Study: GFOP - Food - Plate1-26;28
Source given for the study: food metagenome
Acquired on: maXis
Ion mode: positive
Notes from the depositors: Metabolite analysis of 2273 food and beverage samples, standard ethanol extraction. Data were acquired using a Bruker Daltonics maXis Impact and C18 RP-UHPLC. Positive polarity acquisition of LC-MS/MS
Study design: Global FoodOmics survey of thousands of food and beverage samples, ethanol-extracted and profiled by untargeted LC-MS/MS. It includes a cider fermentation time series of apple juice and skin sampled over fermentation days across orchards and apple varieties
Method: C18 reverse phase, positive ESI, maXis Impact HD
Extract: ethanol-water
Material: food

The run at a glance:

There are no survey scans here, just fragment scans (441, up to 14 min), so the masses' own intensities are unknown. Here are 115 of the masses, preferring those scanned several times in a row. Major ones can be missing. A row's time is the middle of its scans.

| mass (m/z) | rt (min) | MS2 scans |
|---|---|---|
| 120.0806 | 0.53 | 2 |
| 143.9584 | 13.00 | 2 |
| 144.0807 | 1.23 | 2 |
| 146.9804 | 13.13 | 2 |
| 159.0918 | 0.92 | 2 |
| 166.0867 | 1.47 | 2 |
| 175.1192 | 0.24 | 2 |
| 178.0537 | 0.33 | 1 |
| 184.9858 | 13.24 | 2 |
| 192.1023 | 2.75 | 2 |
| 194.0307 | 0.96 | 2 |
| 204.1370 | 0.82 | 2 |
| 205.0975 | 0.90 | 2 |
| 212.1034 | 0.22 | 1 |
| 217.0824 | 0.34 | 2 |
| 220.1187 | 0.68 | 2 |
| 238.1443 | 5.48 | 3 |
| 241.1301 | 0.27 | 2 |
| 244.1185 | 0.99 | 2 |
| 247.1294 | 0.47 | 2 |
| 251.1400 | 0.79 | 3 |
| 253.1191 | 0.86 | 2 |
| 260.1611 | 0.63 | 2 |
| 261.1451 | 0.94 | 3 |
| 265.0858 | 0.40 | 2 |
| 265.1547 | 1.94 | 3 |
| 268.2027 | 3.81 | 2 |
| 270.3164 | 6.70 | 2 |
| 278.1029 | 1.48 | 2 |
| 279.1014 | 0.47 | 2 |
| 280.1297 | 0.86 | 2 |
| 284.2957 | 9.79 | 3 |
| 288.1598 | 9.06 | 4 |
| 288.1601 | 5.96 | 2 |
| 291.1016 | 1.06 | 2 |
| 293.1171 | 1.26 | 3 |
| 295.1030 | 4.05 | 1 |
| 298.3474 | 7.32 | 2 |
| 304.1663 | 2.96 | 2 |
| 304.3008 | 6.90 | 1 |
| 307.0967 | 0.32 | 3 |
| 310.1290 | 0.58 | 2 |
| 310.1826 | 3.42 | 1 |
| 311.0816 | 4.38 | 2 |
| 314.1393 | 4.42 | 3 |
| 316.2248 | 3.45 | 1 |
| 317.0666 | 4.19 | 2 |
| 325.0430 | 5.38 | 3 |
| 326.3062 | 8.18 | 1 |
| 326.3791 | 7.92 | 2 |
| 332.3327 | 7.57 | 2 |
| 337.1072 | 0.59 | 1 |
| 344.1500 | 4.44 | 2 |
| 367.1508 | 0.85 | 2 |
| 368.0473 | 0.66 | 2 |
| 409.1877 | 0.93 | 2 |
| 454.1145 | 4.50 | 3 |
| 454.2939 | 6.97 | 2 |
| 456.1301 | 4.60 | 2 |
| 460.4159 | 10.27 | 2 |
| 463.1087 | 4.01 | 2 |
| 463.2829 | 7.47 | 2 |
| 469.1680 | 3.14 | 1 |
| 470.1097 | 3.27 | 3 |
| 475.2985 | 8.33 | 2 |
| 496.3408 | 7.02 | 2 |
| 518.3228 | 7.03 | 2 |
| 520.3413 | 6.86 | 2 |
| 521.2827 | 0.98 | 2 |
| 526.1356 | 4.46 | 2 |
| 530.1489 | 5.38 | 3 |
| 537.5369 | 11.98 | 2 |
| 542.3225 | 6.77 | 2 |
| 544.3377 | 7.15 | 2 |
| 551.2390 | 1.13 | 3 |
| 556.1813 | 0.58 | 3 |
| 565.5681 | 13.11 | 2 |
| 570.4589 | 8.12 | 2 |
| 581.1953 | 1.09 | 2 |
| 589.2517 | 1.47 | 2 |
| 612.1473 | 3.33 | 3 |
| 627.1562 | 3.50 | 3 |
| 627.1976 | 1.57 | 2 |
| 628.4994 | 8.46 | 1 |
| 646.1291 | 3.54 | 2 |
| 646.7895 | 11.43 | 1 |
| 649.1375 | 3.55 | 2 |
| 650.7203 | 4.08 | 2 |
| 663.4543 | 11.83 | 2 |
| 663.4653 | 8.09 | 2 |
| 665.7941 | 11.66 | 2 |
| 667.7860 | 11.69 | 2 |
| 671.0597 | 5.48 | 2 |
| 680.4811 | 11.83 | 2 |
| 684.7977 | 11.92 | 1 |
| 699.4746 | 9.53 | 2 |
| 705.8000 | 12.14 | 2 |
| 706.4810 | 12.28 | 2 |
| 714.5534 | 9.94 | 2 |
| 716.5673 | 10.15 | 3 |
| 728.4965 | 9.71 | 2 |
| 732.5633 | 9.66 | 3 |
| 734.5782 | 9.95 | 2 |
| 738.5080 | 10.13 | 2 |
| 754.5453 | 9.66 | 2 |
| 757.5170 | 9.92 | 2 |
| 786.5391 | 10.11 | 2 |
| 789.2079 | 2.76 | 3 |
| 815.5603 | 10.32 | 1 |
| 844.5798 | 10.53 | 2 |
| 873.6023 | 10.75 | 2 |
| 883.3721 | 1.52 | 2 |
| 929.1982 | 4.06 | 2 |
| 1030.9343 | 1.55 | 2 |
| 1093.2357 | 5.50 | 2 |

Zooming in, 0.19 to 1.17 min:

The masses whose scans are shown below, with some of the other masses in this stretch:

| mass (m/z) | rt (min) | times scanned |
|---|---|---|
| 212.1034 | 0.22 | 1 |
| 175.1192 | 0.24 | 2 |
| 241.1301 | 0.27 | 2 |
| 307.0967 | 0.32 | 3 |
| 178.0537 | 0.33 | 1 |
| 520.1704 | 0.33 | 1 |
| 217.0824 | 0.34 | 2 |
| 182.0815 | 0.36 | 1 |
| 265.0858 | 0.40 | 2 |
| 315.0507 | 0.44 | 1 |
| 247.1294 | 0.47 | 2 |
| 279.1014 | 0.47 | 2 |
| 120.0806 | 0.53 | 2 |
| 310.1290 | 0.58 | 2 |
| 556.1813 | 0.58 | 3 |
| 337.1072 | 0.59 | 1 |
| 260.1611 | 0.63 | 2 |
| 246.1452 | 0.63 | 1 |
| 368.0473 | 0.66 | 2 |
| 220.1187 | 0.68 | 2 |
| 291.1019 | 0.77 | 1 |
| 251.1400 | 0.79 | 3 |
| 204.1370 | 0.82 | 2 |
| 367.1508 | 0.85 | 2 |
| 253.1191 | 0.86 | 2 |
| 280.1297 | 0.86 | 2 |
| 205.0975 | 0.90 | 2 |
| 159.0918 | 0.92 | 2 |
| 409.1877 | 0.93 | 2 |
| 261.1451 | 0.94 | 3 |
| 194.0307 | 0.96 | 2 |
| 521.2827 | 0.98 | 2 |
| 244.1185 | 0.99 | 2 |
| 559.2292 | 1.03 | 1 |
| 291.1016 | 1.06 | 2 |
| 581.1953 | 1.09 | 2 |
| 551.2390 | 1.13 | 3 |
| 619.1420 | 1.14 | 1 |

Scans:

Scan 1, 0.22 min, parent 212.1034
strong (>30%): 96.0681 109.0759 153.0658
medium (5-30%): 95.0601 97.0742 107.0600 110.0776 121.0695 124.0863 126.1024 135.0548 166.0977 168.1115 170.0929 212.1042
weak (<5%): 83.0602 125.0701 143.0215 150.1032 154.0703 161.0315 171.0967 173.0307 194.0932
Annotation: Likely N-Acetyl-3-methylhistidine, CC(=O)NC(Cc1cncn1C)C(=O)O (C9H13N3O3, [M+H]+). Confidence 0.77. Likely class: Carboxylic acids and derivatives.
Ranked candidates for C9H13N3O3 [M+H]+: N-Acetyl-3-methylhistidine, CC(=O)NC(Cc1cncn1C)C(=O)O (0.77); N-Acetyl-1-methyl-histidine, CC(=O)NC(Cc1cn(C)cn1)C(=O)O (0.03); none of these (0.20)
Peaks: 95.0601 C5H7N2+; 107.0600 C6H7N2+; 109.0759 C6H9N2+; 124.0863 C6H10N3+ (loss of C3H4O3); 125.0701 C6H9N2O+ (loss of C3H5NO2); 126.1024 C6H12N3+ (loss of C3H2O3); 135.0548 C7H7N2O+ (loss of C2H7NO2); 153.0658 C7H9N2O2+ (loss of C2H5NO); 166.0977 C8H12N3O+ (loss of CH2O2); 170.0929 C7H12N3O2+ (loss of C2H2O); 212.1042 C9H14N3O3+ precursor

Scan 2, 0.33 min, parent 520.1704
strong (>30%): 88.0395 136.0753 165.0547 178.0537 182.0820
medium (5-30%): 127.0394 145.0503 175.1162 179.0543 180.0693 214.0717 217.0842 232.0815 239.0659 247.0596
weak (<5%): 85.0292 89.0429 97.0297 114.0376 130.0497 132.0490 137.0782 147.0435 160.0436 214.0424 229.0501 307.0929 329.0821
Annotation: Fragments with one fitting formula: 136.0753 C8H10NO+, 127.0394 C6H7O3+, 88.0395 C3H6NO2+. No formula scored well. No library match.

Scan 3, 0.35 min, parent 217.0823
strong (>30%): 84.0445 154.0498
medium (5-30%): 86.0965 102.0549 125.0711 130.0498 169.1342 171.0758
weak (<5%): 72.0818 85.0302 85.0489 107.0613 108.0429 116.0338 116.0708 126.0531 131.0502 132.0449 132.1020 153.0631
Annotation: Ion formula C8H13N2O5+; adduct and structure open. Confidence 1.00. Likely class: Carboxylic acids and derivatives.
Peaks: 84.0445 C4H6NO+; 86.0965 C5H12N+; 102.0549 C4H8NO2+; 125.0711 C6H9N2O+ (loss of C2H4O4); 130.0498 C5H8NO3+ (loss of C3H5NO2); 154.0498 C7H8NO3+ (loss of CH5NO2); 171.0758 C7H11N2O3+ (loss of CH2O2)

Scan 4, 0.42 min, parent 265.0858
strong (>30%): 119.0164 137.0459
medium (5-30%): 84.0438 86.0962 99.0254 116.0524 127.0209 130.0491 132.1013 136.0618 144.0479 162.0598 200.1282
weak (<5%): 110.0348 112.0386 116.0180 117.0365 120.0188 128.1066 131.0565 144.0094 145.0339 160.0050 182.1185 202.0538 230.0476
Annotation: Ion formula C9H17N2O5S+; adduct and structure open. A better scan would help confirm this.

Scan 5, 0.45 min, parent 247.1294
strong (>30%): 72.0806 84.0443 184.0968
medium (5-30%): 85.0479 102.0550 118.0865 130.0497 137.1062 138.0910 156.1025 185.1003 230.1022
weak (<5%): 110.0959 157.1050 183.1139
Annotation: [M+H]+ of C10H18N2O5; best candidate, uncertain: gamma-glutamylvaline, CC(C)C(NC(=O)CCC(N)C(=O)O)C(=O)O. Confidence 0.56. Likely class: Carboxylic acids and derivatives.
Ranked candidates for C10H18N2O5 [M+H]+: gamma-glutamylvaline, CC(C)C(NC(=O)CCC(N)C(=O)O)C(=O)O (0.56); 2-amino-5-[[(1S)-1-carboxybutyl]amino]-5-oxopentanoic acid, CCCC(NC(=O)CCC(N)C(=O)O)C(=O)O (0.04); H-glu-val-oh, CC(C)C(NC(=O)C(N)CCC(=O)O)C(=O)O (0.03); none of these (0.37)
Peaks: 72.0806 C4H10N+; 84.0443 C4H6NO+; 102.0550 C4H8NO2+; 118.0865 C5H12NO2+; 130.0497 C5H8NO3+; 138.0910 C8H12NO+; 156.1025 C8H14NO2+ (loss of C2H5NO3); 184.0968 C9H14NO3+ (loss of CH5NO2); 230.1022 C10H16NO5+ (loss of NH3)

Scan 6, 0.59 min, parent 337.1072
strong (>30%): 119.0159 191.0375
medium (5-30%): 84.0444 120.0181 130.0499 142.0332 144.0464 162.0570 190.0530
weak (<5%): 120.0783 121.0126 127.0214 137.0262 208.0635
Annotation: Likely Glutamyl-S-(C4H7O2)-Cysteine, CC(CSCC(NC(=O)CCC(N)C(=O)O)C(=O)O)C(=O)O or a close isomer (C12H20N2O7S, [M+H]+). Confidence 0.89. Likely class: Carboxylic acids and derivatives.
Ranked candidates for C12H20N2O7S [M+H]+: Glutamyl-S-(C4H7O2)-Cysteine, CC(CSCC(NC(=O)CCC(N)C(=O)O)C(=O)O)C(=O)O (0.28); none of these (0.72)
Peaks: 84.0444 C4H6NO+; 119.0159 C4H7O2S+; 121.0126 C3H5O5+; 130.0499 C5H8NO3+; 137.0262 C4H9O3S+; 190.0530 C7H12NO3S+; 191.0375 C7H11O4S+

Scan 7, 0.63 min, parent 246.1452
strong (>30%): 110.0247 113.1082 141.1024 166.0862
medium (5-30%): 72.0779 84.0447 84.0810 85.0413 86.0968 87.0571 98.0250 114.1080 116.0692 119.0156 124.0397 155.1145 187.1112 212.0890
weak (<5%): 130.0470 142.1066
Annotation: C10H20N3O4+; most likely C10H19N3O4 as [M+H]+. No structure assigned. Confidence 0.93. Likely class: Carboxylic acids and derivatives. A better scan would help confirm this.
Ranked candidates for C10H19N3O4 [M+H]+: Gly-Gly-Leu, CC(C)CC(NC(=O)CNC(=O)CN)C(=O)O (0.35); Gly-Gly-Ile, CCC(C)C(NC(=O)CNC(=O)CN)C(=O)O (0.05); none of these (0.60)
Peaks: 84.0447 C4H6NO+; 84.0810 C5H10N+; 86.0968 C5H12N+; 113.1082 C6H13N2+; 124.0397 C6H6NO2+; 141.1024 C7H13N2O+; 166.0862 C9H12NO2+

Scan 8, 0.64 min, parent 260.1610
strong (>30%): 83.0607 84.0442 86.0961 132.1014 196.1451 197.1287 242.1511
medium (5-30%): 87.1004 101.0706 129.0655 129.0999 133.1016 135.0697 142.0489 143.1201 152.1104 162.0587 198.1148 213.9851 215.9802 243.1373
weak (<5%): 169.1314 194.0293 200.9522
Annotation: [M+H]+ of C11H21N3O4; a weak lead is Gln-Leu, CC(C)CC(NC(=O)C(N)CCC(N)=O)C(=O)O or something close to it. Confidence 0.54. Likely class: Carboxylic acids and derivatives.
Peaks: 83.0607 C4H7N2+; 84.0442 C4H6NO+; 86.0961 C5H12N+; 101.0706 C4H9N2O+; 129.0655 C5H9N2O2+; 132.1014 C6H14NO2+; 133.1016 C10H13+; 142.0489 C6H8NO3+; 196.1451 C10H18N3O+ (loss of CH2O2 + H2O); 197.1287 C10H17N2O2+ (loss of CH5NO2)

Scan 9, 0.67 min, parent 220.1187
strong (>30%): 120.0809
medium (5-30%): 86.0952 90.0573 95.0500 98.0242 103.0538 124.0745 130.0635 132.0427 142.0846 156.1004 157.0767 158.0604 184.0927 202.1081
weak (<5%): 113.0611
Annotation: Likely pantothenic acid, CC(C)(CO)C(O)C(=O)NCCC(=O)O (C9H17NO5, [M+H]+). A better scan would help confirm this. Confidence 0.82.
Ranked candidates for C9H17NO5 [M+H]+: pantothenic acid, CC(C)(CO)C(O)C(=O)NCCC(=O)O (0.82); none of these (0.18)
Peaks: 95.0500 C6H7O+; 98.0242 C4H4NO2+; 103.0538 C8H7+; 120.0809 C8H10N+; 202.1081 C9H16NO4+ (loss of H2O)

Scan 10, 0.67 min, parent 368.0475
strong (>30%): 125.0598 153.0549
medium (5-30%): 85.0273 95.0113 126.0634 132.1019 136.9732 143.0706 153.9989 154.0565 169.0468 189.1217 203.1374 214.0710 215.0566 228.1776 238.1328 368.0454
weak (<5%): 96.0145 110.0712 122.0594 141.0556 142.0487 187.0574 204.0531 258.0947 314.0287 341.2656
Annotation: Fragments with one fitting formula: 153.0549 C8H9O3+, 143.0706 C7H11O3+, 132.1019 C6H14NO2+, 125.0598 C7H9O2+. No formula scored well. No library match.

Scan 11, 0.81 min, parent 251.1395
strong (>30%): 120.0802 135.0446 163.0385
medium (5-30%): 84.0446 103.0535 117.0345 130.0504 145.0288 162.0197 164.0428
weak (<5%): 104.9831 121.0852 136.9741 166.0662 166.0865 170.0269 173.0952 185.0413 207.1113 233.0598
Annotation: [M+H]+ of C13H18N2O3; best candidate, uncertain: Caffeoyl putrescin, NCCCCNC(=O)C=Cc1ccc(O)c(O)c1. Confidence 0.58.
Ranked candidates for C13H18N2O3 [M+H]+: Caffeoyl putrescin, NCCCCNC(=O)C=Cc1ccc(O)c(O)c1 (0.58); 4,4-diamino-1-(3,4-dihydroxyphenyl)hept-1-en-3-one, CCCC(N)(N)C(=O)C=Cc1ccc(O)c(O)c1 (0.04); 6,6-diamino-1-(3,4-dihydroxyphenyl)-4-methylhex-1-en-3-one, CC(CC(N)N)C(=O)C=Cc1ccc(O)c(O)c1 (0.03); none of these (0.35)
Peaks: 84.0446 C4H6NO+; 103.0535 C8H7+; 120.0802 C8H10N+; 130.0504 C5H8NO3+; 135.0446 C8H7O2+; 163.0385 C9H7O3+ (loss of C4H12N2); 166.0865 C9H12NO2+ (loss of C4H7NO); 173.0952 C12H13O+ (loss of CH6N2O2)

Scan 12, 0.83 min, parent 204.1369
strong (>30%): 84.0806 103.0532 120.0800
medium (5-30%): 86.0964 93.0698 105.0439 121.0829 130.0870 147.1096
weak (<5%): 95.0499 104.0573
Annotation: Fragments with one fitting formula: 93.0698 C7H9+, 86.0964 C5H12N+, 84.0806 C5H10N+. No formula scored well. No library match.

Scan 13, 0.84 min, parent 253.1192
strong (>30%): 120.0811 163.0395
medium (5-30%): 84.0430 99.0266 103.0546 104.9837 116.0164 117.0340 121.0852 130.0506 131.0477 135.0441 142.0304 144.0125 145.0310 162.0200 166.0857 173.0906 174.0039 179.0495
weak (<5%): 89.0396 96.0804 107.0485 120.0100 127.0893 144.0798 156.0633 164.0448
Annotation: Likely Ser-phe, NC(CO)C(=O)NC(Cc1ccccc1)C(=O)O or a close isomer (C12H16N2O4, [M+H]+). Confidence 0.78. Likely class: Carboxylic acids and derivatives.
Ranked candidates for C12H16N2O4 [M+H]+: Ser-phe, NC(CO)C(=O)NC(Cc1ccccc1)C(=O)O (0.42); none of these (0.58)
Peaks: 103.0546 C8H7+; 117.0340 C8H5O+; 120.0811 C8H10N+; 130.0506 C5H8NO3+; 135.0441 C8H7O2+; 163.0395 C9H7O3+ (loss of C3H10N2O); 166.0857 C9H12NO2+ (loss of C3H5NO2)

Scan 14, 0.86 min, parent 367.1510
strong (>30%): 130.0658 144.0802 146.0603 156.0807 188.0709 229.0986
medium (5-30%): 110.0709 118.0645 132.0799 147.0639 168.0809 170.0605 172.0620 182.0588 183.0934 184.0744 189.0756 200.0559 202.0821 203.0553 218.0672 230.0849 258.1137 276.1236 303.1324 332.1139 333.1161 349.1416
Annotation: Likely 1-beta-D-Glucopyranosyl-L-tryptophan, NC(Cc1cn(C2OC(CO)C(O)C(O)C2O)c2ccccc12)C(=O)O (C17H22N2O7, [M+H]+). Confidence 0.71. Likely class: Nucleoside and nucleotide analogues.
Ranked candidates for C17H22N2O7 [M+H]+: 1-beta-D-Glucopyranosyl-L-tryptophan, NC(Cc1cn(C2OC(CO)C(O)C(O)C2O)c2ccccc12)C(=O)O (0.71); Tryptophan 2-C-mannoside, NC(Cc1c(C2OC(CO)C(O)C(O)C2O)[nH]c2ccccc12)C(=O)O (0.09); none of these (0.20)
Peaks: 118.0645 C8H8N+; 130.0658 C9H8N+ indolylmethyl (quinolinium); 132.0799 C9H10N+; 144.0802 C10H10N+; 146.0603 C9H8NO+; 156.0807 C11H10N+; 168.0809 C12H10N+; 170.0605 C11H8NO+; 188.0709 C11H10NO2+; 200.0559 C8H10NO5+; 203.0553 C8H11O6+; 276.1236 C15H18NO4+ (loss of C2H5NO3); 332.1139 C17H18NO6+ (loss of H2O + NH3)

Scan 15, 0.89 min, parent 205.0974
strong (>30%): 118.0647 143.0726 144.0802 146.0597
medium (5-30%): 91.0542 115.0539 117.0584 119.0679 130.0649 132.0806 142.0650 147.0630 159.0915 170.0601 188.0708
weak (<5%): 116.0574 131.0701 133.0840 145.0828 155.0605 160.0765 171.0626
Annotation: C11H12N2O2, seen as [M+H]+. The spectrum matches Tryptophan, NC(Cc1c[nH]c2ccccc12)C(=O)O (MSI level 2). No standard was run, so an isomer is possible.
Peaks: 91.0542 C7H7+; 115.0539 C9H7+ (loss of C2H6N2O2); 118.0647 C8H8N+ (loss of C3H5NO2); 130.0649 C9H8N+ indolylmethyl (quinolinium); 132.0806 C9H10N+ (loss of C2H3NO2); 142.0650 C10H8N+ (loss of CH5NO2); 143.0726 C10H9N+•; 144.0802 C10H10N+ (loss of CH3NO2); 146.0597 C9H8NO+ (loss of C2H5NO); 159.0915 C10H11N2+ tryptophan immonium; 170.0601 C11H8NO+ (loss of H2O + NH3); 188.0708 C11H10NO2+ (loss of NH3)

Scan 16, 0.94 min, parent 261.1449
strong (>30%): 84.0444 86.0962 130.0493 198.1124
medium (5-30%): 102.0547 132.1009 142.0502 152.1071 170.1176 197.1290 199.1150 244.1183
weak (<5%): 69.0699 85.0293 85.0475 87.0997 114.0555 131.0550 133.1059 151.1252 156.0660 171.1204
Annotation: [M+H]+ of C11H20N2O5. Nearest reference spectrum gamma-Glutamylleucine, CC(C)CC(NC(=O)CCC(N)C(=O)O)C(=O)O; the fit is partial, so an isomer is as likely. Class: Carboxylic acids and derivatives.
Peaks: 84.0444 C4H6NO+; 86.0962 C5H12N+; 130.0493 C5H8NO3+; 132.1009 C6H14NO2+; 142.0502 C6H8NO3+; 152.1071 C9H14NO+; 170.1176 C9H16NO2+ (loss of C2H5NO3); 197.1290 C10H17N2O2+ (loss of CH2O2 + H2O); 198.1124 C10H16NO3+ (loss of CH5NO2)

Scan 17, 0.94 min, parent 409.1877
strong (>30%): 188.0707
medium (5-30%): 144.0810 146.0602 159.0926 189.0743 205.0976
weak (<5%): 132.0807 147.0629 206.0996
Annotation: Appears at about the same time as scan 15, and together they fit one molecule, C11H12N2O2, as [M+H]+ there and [2M+H]+ here. The ion is then C22H25N4O4+.
Peaks: 144.0810 C10H10N+; 146.0602 C9H8NO+; 159.0926 C10H11N2+; 188.0707 C11H10NO2+; 205.0976 C11H13N2O2+

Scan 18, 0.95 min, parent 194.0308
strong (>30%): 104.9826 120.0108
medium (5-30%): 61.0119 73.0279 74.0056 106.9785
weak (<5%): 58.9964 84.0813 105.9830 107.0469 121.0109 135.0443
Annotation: C6H12NO2S2+; most likely C6H11NO2S2 as [M+H]+. No structure assigned. Confidence 0.94. Likely class: Carboxylic acids and derivatives.
Ranked candidates for C6H11NO2S2 [M+H]+: 2-amino-3-[(1E)-prop-1-en-1-yldisulfanyl]propanoic acid, CC=CSSCC(N)C(=O)O (0.20); CC1(C)NC(C(=O)O)CSS1 (in silico) (0.11); CC1CSSCC(C(=O)O)N1 (in silico) (0.03); none of these (0.66)
Peaks: 73.0279 C3H5O2+; 74.0056 C2H4NS+; 84.0813 C5H10N+; 104.9826 C3H5S2+ (loss of C3H7NO2); 120.0108 C3H6NO2S+ (loss of C3H6S)

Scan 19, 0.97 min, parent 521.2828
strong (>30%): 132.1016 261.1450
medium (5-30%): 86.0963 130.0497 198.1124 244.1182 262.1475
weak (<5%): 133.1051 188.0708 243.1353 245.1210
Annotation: Comes out with scan 16, and the two masses fit one molecule, C11H20N2O5, as [M+H]+ there and [2M+H]+ here. So this ion is probably C22H41N4O10+.
Peaks: 86.0963 C5H12N+; 130.0497 C5H8NO3+; 132.1016 C6H14NO2+; 188.0708 C11H10NO2+; 198.1124 C10H16NO3+; 244.1182 C11H18NO5+; 261.1450 C11H21N2O5+

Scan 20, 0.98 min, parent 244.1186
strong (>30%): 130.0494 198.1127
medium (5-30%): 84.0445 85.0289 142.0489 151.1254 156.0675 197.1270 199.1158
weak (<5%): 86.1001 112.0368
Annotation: Appears at about the same time as scan 16, and the two masses fit one molecule, C11H20N2O5, as [M+H]+ there and [M+H-NH3]+ here. That would make the ion C11H18NO5+.
Peaks: 84.0445 C4H6NO+; 85.0289 C4H5O2+; 130.0494 C5H8NO3+; 142.0489 C6H8NO3+; 198.1127 C10H16NO3+ (loss of CH2O2)

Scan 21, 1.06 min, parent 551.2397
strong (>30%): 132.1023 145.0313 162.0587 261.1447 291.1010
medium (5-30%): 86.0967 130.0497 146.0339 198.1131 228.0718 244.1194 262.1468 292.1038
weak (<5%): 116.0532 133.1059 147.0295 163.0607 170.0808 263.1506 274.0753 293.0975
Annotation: Fragments with one fitting formula: 132.1023 C6H14NO2+, 130.0497 C5H8NO3+, 86.0967 C5H12N+. No formula scored well. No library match.

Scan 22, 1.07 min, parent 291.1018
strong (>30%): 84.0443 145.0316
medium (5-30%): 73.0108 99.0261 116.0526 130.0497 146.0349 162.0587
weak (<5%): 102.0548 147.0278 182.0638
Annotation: Ion formula C11H19N2O5S+; adduct and structure open. Confidence 1.00. Likely class: Carboxylic acids and derivatives.
Peaks: 73.0108 C3H5S+; 84.0443 C4H6NO+; 99.0261 C5H7S+; 116.0526 C5H10NS+; 130.0497 C5H8NO3+; 145.0316 C6H9O2S+; 147.0278 C5H7O5+; 162.0587 C6H12NO2S+

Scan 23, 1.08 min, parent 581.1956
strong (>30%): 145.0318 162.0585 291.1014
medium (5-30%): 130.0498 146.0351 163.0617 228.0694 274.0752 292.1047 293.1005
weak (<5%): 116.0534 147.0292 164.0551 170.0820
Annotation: Ion formula C22H37N4O10S2+; adduct and structure open. Confidence 0.95. Likely class: Carboxylic acids and derivatives.
Peaks: 130.0498 C5H8NO3+; 145.0318 C6H9O2S+; 162.0585 C6H12NO2S+; 228.0694 C10H14NO3S+

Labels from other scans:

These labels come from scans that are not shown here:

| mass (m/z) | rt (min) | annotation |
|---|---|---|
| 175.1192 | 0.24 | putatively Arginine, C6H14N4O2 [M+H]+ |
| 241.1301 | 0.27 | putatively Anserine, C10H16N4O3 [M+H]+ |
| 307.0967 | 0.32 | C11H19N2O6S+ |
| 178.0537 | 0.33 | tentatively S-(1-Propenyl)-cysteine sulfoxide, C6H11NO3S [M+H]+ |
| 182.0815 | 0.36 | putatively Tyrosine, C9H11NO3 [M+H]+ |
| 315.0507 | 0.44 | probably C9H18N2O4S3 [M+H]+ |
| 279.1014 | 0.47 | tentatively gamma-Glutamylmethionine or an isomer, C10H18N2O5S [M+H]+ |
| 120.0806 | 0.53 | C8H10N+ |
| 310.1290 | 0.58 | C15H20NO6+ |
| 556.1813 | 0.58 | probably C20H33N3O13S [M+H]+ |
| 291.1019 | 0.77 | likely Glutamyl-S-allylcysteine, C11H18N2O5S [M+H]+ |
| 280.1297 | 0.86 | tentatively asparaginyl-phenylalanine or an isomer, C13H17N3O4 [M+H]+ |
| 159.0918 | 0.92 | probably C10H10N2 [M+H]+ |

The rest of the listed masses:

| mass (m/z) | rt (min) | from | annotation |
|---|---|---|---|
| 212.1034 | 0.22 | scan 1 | likely N-Acetyl-3-methylhistidine, C9H13N3O3 [M+H]+ |
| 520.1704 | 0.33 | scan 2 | unknown |
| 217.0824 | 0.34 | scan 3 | C8H13N2O5+ |
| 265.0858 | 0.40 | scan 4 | probably C9H17N2O5S+ |
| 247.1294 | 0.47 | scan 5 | tentatively gamma-glutamylvaline, C10H18N2O5 [M+H]+ |
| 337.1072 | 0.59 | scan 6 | likely Glutamyl-S-(C4H7O2)-Cysteine or an isomer, C12H20N2O7S [M+H]+ |
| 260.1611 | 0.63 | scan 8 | tentatively Gln-Leu or an isomer, C11H21N3O4 [M+H]+ |
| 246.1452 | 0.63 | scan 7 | probably C10H19N3O4 [M+H]+ |
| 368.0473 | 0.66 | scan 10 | unknown |
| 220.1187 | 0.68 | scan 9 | likely pantothenic acid, C9H17NO5 [M+H]+ |
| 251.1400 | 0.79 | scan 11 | tentatively Caffeoyl putrescin, C13H18N2O3 [M+H]+ |
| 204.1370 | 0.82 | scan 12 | unknown |
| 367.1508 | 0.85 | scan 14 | likely 1-beta-D-Glucopyranosyl-L-tryptophan, C17H22N2O7 [M+H]+ |
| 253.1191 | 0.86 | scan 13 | likely Ser-phe or an isomer, C12H16N2O4 [M+H]+ |
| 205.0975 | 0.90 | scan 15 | putatively Tryptophan, C11H12N2O2 [M+H]+ |
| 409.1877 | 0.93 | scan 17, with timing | probably [2M+H]+ of the molecule that gives 205.0975 (putatively Tryptophan) |
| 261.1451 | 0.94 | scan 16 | tentatively gamma-Glutamylleucine or an isomer, C11H20N2O5 [M+H]+ |
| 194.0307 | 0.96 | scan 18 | probably C6H11NO2S2 [M+H]+ |
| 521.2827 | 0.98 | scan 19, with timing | probably [2M+H]+ of the molecule that gives 261.1451 (tentatively gamma-Glutamylleucine or an isomer) |
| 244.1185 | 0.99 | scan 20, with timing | probably [M+H-NH3]+ of the molecule that gives 261.1451 (tentatively gamma-Glutamylleucine or an isomer) |
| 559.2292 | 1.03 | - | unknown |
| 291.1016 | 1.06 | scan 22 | C11H19N2O5S+ |
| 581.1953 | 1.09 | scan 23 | C22H37N4O10S2+ |
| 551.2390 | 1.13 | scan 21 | unknown |
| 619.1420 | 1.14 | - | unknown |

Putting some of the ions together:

- At 0.90 min, 2 masses probably come from one molecule, putatively Tryptophan (C11H12N2O2): 205.0975 [M+H]+ and 409.1877 [2M+H]+.
- At 0.94 min, 3 masses probably come from one molecule, tentatively gamma-Glutamylleucine or an isomer (C11H20N2O5): 261.1451 [M+H]+, 521.2827 [2M+H]+ and 244.1185 [M+H-NH3]+.